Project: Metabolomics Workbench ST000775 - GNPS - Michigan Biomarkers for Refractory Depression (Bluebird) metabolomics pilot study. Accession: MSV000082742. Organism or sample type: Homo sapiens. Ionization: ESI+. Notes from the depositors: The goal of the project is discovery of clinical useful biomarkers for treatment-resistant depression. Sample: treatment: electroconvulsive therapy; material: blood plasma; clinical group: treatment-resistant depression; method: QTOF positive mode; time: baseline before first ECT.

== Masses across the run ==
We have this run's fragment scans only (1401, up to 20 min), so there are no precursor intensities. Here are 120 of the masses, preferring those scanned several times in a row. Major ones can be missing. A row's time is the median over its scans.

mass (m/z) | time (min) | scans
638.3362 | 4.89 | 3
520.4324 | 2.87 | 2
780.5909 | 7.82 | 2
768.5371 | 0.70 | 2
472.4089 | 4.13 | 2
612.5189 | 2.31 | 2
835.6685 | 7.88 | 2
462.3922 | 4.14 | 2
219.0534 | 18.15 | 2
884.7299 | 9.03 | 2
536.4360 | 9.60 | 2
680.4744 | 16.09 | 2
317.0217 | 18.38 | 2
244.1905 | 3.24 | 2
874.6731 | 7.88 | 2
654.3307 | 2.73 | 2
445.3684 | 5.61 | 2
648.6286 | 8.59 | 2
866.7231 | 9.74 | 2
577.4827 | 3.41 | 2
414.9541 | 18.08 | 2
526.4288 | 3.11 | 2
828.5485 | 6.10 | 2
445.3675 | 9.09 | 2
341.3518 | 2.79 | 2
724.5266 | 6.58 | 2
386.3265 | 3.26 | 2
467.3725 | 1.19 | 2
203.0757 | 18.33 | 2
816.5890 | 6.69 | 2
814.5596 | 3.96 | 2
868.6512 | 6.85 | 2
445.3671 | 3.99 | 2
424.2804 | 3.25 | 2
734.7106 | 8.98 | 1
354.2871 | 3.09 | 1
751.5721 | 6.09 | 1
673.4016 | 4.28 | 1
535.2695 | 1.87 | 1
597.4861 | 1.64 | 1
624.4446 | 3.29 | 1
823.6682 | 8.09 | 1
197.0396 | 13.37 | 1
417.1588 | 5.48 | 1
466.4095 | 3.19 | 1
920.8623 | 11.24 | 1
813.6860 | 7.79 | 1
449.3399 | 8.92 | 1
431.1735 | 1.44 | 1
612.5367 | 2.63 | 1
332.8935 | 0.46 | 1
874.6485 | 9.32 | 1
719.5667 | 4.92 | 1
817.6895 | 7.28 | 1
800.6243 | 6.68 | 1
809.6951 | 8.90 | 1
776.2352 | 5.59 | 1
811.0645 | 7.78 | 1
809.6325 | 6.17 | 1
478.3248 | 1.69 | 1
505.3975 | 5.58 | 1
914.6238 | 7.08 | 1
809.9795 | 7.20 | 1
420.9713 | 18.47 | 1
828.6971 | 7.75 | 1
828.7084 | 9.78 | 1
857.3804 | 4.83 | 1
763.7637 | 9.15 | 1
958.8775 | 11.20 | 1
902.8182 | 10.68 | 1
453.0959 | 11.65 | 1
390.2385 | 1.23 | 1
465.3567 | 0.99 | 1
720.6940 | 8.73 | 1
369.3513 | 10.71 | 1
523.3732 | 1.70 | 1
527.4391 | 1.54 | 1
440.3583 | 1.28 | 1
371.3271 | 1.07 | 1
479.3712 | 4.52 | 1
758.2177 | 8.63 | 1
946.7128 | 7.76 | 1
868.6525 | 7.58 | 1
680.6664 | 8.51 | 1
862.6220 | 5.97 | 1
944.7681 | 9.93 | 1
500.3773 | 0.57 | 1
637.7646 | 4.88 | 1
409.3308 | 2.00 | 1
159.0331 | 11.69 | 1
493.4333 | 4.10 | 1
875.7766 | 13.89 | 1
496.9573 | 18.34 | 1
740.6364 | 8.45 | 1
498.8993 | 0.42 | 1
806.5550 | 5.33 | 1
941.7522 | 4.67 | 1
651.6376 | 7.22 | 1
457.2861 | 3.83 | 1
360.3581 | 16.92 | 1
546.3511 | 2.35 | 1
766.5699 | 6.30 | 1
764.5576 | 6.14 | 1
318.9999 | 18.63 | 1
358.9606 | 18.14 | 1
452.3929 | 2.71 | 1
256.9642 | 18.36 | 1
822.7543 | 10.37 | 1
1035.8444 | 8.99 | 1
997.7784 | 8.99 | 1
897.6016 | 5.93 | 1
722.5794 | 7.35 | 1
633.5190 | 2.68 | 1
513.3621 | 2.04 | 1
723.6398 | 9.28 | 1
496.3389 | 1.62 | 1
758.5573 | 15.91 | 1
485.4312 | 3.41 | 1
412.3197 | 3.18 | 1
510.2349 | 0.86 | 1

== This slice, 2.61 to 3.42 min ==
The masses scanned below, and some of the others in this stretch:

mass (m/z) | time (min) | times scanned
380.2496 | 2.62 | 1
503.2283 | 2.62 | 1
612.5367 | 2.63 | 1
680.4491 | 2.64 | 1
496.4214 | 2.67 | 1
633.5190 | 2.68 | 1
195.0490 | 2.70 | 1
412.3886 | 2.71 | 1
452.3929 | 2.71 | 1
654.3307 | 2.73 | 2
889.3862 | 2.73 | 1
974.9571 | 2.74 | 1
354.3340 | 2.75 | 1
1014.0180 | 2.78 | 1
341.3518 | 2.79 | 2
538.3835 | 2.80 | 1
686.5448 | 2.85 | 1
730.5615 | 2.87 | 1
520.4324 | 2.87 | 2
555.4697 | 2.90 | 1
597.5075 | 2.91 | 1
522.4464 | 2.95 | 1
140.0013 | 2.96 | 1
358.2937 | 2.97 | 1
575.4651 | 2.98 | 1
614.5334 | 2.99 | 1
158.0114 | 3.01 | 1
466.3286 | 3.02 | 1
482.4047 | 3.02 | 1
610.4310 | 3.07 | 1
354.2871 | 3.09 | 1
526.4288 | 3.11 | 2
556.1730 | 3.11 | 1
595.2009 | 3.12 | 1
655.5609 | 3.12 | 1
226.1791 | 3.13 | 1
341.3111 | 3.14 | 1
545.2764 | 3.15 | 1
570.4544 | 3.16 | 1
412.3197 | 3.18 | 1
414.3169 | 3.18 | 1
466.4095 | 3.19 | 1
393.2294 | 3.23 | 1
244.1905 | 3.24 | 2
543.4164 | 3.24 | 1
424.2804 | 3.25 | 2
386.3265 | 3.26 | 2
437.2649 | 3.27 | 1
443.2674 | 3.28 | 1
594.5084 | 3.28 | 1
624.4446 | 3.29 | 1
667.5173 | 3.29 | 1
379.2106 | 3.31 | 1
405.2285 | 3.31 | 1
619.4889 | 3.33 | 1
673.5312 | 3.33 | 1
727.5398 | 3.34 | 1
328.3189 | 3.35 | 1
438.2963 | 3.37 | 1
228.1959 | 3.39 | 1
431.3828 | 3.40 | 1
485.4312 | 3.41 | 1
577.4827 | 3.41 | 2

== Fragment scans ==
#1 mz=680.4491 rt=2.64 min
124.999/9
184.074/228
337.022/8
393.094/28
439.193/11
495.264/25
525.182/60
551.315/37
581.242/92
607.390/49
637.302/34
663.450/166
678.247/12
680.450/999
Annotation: Tentatively the lipid PC 26:1;O2 (C34H66NO10P, [M+H]+).
Peaks: m/z 124.999 C2H6O4P+; m/z 184.074 C5H15NO4P+; m/z 680.450 C34H67NO10P+ precursor

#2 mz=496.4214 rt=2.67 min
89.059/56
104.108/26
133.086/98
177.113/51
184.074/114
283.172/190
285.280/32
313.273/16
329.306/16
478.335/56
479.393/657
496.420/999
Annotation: C26H58NO7+; most likely C26H54O7 as [M+NH4]+. No structure assigned.
Peaks: m/z 479.393 C26H55O7+; m/z 496.420 C26H58NO7+ precursor

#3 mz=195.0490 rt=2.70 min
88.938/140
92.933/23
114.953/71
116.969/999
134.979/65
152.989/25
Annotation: Reads as inorganic or metal-containing ion.

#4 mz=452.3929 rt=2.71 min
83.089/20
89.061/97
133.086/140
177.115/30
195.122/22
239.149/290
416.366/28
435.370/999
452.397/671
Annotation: Tentatively CCCCCCCCCCCCCCOCCOCCOCCOCCOCCO or a related isomer (C24H50O6, [M+NH4]+).
Peaks: m/z 239.149 C10H23O6+; m/z 435.370 C24H51O6+; m/z 452.397 C24H54NO6+ precursor

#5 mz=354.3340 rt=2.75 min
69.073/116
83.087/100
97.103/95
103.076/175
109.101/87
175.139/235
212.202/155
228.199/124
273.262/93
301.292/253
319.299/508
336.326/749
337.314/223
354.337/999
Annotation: Composition C22H44NO2+; not identified further.
Peaks: m/z 83.087 C6H11+; m/z 103.076 C5H11O2+; m/z 109.101 C8H13+; m/z 212.202 C13H26NO+; m/z 319.299 C22H39O+; m/z 336.326 C22H42NO+; m/z 354.337 C22H44NO2+ precursor

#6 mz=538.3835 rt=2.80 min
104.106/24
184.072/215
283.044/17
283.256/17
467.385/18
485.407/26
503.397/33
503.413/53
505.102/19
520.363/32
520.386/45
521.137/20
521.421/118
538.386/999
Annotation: Fragments are those of a lysophosphatidylcholine. Mass fits LPC 19:0, C27H56NO7P, as [M+H]+.
Peaks: m/z 467.385 C25H56O5P+; m/z 538.386 C27H57NO7P+ precursor

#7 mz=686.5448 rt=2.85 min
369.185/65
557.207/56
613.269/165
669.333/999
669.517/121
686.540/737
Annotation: Composition C35H76NO11+; not identified further. Much of the strong signal is not assigned to this ion.

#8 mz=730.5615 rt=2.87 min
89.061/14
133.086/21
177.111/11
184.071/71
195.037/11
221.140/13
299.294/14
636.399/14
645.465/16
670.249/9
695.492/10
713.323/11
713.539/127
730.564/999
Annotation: Precursor loses NH3 to 713.539. Fragments with one fitting formula: 89.061 C4H9O2+. No confident formula. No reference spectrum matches.

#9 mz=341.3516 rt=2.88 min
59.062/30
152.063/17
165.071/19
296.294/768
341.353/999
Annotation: C21H45N2O+; most likely C21H44N2O as [M+H]+. No structure assigned.
Peaks: m/z 296.294 C19H38NO+; m/z 341.353 C21H45N2O+ precursor
Chance of each structure for C21H44N2O [M+H]+: N-[3-(dimethylamino)propyl]hexadecanamide, CCCCCCCCCCCCCCCC(=O)NCCCN(C)C: 0.46; not listed: 0.54

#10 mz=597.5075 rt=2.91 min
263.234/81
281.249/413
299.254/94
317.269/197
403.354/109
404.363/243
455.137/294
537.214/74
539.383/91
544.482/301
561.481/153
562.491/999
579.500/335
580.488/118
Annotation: Tentative composition C36H69O6+. This ion alone may not settle the call.

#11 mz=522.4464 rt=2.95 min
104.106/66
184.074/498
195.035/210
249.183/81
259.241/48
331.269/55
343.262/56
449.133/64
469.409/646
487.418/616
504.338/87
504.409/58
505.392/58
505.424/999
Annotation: Precursor loses NH3 to 505.424. Fragments with one fitting formula: 104.106 C5H14NO+. No confident formula. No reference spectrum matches.

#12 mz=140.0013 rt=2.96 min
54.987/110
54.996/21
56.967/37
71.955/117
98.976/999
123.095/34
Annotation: Reads as inorganic or metal-containing ion.

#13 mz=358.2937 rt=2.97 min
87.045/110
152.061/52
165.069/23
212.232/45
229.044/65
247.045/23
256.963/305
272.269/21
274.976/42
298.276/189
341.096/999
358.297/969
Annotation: Tentative composition C20H40NO4+. The call may need more than this one scan. Much of the strong signal is not assigned to this ion.

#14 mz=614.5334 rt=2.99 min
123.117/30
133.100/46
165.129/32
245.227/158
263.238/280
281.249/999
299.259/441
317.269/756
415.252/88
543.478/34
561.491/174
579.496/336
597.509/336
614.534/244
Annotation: C36H72NO6+; most likely C36H68O6 as [M+NH4]+. No structure assigned.
Peaks: m/z 245.227 C18H29+; m/z 263.238 C18H31O+; m/z 281.249 C18H33O2+; m/z 299.259 C18H35O3+; m/z 317.269 C18H37O4+; m/z 561.491 C36H65O4+; m/z 579.496 C36H67O5+; m/z 597.509 C36H69O6+; m/z 614.534 C36H72NO6+ precursor

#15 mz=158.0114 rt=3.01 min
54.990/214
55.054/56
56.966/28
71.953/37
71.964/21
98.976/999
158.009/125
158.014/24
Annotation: Reads as inorganic or metal-containing ion.

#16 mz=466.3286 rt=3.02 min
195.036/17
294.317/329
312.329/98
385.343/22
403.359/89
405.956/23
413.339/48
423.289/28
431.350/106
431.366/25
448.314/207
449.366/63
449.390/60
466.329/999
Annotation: Composition C23H49NO6P+; not identified further. This scan alone may not settle the call.

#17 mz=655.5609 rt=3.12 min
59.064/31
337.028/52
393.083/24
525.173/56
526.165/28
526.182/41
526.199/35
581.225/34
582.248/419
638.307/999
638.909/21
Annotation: Tentative composition C38H75N2O6+. This ion alone may not settle the call. Much of the strong signal is not assigned to this ion.

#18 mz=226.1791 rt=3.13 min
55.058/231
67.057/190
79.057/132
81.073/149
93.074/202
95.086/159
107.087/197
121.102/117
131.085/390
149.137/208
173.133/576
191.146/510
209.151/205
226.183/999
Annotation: Fragments with one fitting formula: 121.102 C9H13+, 95.086 C7H11+. No confident formula. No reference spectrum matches.

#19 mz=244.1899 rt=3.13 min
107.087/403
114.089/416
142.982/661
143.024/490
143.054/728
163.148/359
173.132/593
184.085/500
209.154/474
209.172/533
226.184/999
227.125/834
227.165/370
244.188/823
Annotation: Precursor loses NH3 to 227.165, H2O + NH3 to 209.154. No confident formula. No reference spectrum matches.

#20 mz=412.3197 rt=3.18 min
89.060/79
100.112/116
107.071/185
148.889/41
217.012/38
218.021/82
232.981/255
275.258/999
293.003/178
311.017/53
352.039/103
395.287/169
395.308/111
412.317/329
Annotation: Fragments with one fitting formula: 107.071 C4H11O3+, 100.112 C6H14N+, 89.060 C4H9O2+. No confident formula. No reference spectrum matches.

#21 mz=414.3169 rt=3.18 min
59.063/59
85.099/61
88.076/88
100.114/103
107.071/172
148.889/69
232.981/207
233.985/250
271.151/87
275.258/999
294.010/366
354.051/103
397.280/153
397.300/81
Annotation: Fragments with one fitting formula: 107.071 C4H11O3+, 88.076 C4H10NO+. No confident formula. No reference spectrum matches.

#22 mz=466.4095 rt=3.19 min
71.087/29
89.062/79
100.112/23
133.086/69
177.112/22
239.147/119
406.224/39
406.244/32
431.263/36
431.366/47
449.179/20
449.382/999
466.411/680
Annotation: Tentative composition C25H56NO6+. The call may need more than this one scan.
Peaks: m/z 449.382 C25H53O6+; m/z 466.411 C25H56NO6+ precursor
Chance of each structure for C25H52O6 [M+NH4]+: CCCCCCCCCCCCCCCOCCOCCOCCOCCOCCO: 0.29; not listed: 0.71

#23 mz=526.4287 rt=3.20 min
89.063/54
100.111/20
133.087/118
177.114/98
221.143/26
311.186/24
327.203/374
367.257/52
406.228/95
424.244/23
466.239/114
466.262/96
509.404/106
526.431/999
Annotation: Tentative composition C27H60NO8+. This scan alone may not settle the call.
Peaks: m/z 327.203 C14H31O8+; m/z 509.404 C27H57O8+; m/z 526.431 C27H60NO8+ precursor

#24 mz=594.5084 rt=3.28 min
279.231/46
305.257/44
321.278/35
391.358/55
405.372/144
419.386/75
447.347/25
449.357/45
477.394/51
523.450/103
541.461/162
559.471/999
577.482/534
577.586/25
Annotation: C36H68NO5+; most likely C36H64O5 as [M+NH4]+. No structure assigned.
Peaks: m/z 279.231 C18H31O2+; m/z 391.358 C26H47O2+; m/z 405.372 C27H49O2+; m/z 419.386 C28H51O2+; m/z 477.394 C30H53O4+; m/z 523.450 C36H59O2+; m/z 541.461 C36H61O3+; m/z 559.471 C36H63O4+; m/z 577.482 C36H65O5+

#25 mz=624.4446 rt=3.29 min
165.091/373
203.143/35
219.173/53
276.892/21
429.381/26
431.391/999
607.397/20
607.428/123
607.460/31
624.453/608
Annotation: C35H62NO8+; most likely C35H58O8 as [M+NH4]+. No structure assigned.
Peaks: m/z 165.091 C10H13O2+; m/z 431.391 C29H51O2+; m/z 624.453 C35H62NO8+ precursor
Chance of each structure for C35H58O8 [M+NH4]+: Cc1c(C)c2c(c(C)c1OC1OC(C(=O)O)C(O)C(O)C1O)CCC(C)(CCCC(C)CCCC(C)CCCC(C)C)O2 (in silico): 0.23; not listed: 0.77

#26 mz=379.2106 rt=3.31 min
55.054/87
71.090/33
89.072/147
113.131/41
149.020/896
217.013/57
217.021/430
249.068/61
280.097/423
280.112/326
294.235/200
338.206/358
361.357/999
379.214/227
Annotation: Tentative composition C21H31O6+. This scan alone may not settle the call. Much of the strong signal is not assigned to this ion.

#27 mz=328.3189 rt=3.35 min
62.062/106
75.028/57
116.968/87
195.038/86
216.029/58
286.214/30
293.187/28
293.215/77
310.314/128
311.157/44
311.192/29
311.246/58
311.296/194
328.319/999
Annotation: Tentative composition C20H42NO2+.

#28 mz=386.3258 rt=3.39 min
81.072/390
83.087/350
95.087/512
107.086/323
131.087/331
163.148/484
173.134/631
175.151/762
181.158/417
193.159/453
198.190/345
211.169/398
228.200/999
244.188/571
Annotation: Tentative composition C22H44NO4+. This scan alone may not settle the call.

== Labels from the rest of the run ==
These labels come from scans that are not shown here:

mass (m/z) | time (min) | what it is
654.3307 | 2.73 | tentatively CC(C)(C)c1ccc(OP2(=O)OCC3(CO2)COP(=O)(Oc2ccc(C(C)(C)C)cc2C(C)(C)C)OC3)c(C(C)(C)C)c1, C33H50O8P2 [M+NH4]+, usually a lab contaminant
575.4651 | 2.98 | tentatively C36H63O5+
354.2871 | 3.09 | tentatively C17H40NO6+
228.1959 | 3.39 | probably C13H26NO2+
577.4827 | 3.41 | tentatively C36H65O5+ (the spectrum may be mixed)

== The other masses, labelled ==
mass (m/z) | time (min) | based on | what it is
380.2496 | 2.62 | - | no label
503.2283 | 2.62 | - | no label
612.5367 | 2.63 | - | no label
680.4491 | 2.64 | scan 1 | tentatively PC 26:1;O2, C34H66NO10P [M+H]+
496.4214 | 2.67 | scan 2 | probably C26H54O7 [M+NH4]+, in a PEG-type series, so probably a contaminant
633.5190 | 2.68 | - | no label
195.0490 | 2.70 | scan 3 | probably an inorganic or metal-containing ion
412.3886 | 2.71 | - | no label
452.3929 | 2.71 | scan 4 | tentatively CCCCCCCCCCCCCCOCCOCCOCCOCCOCCO or an isomer, C24H50O6 [M+NH4]+, usually a lab contaminant
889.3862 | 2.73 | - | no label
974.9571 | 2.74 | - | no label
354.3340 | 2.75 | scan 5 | C22H44NO2+
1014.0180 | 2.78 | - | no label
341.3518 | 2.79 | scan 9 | probably C21H44N2O [M+H]+
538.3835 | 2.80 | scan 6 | LPC 19:0, C27H56NO7P [M+H]+
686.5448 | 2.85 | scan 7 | probably C35H76NO11+ (the spectrum may be mixed)
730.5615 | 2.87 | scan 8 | no label
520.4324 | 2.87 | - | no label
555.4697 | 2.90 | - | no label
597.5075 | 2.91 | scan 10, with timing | probably [M+H]+ of the molecule that gives 614.5334 (C36H68O6)
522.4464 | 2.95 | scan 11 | no label
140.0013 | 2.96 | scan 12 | probably an inorganic or metal-containing ion
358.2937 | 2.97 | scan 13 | tentatively C20H40NO4+ (the spectrum may be mixed)
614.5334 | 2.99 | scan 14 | probably C36H68O6 [M+NH4]+
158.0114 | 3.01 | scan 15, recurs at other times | probably an inorganic or metal-containing ion (perhaps background, or a peak's tail)
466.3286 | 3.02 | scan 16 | probably C23H49NO6P+
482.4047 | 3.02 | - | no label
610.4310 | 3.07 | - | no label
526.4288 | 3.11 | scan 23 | tentatively C27H60NO8+
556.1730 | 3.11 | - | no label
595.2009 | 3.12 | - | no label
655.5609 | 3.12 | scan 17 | tentatively C38H75N2O6+ (the spectrum may be mixed)
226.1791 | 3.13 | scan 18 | no label
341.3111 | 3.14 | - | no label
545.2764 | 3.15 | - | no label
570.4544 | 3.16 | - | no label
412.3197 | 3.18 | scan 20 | no label
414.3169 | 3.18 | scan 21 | no label
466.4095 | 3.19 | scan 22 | tentatively C25H56NO6+
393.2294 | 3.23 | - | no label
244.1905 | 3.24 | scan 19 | no label
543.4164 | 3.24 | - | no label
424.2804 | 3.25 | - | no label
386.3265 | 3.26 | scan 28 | tentatively C22H44NO4+
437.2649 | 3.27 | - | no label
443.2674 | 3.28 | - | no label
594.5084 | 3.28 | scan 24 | probably C36H64O5 [M+NH4]+
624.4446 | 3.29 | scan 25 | probably C35H58O8 [M+NH4]+
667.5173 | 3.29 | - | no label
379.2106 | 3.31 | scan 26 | tentatively C21H31O6+ (the spectrum may be mixed)
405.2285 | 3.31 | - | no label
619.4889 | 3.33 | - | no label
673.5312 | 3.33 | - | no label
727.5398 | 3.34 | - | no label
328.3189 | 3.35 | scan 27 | tentatively C20H42NO2+
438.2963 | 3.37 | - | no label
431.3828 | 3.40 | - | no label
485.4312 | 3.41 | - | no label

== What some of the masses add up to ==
- At 2.99 min, 2 masses probably come from one molecule, C36H68O6: 614.5334 [M+NH4]+ and 597.5075 [M+H]+.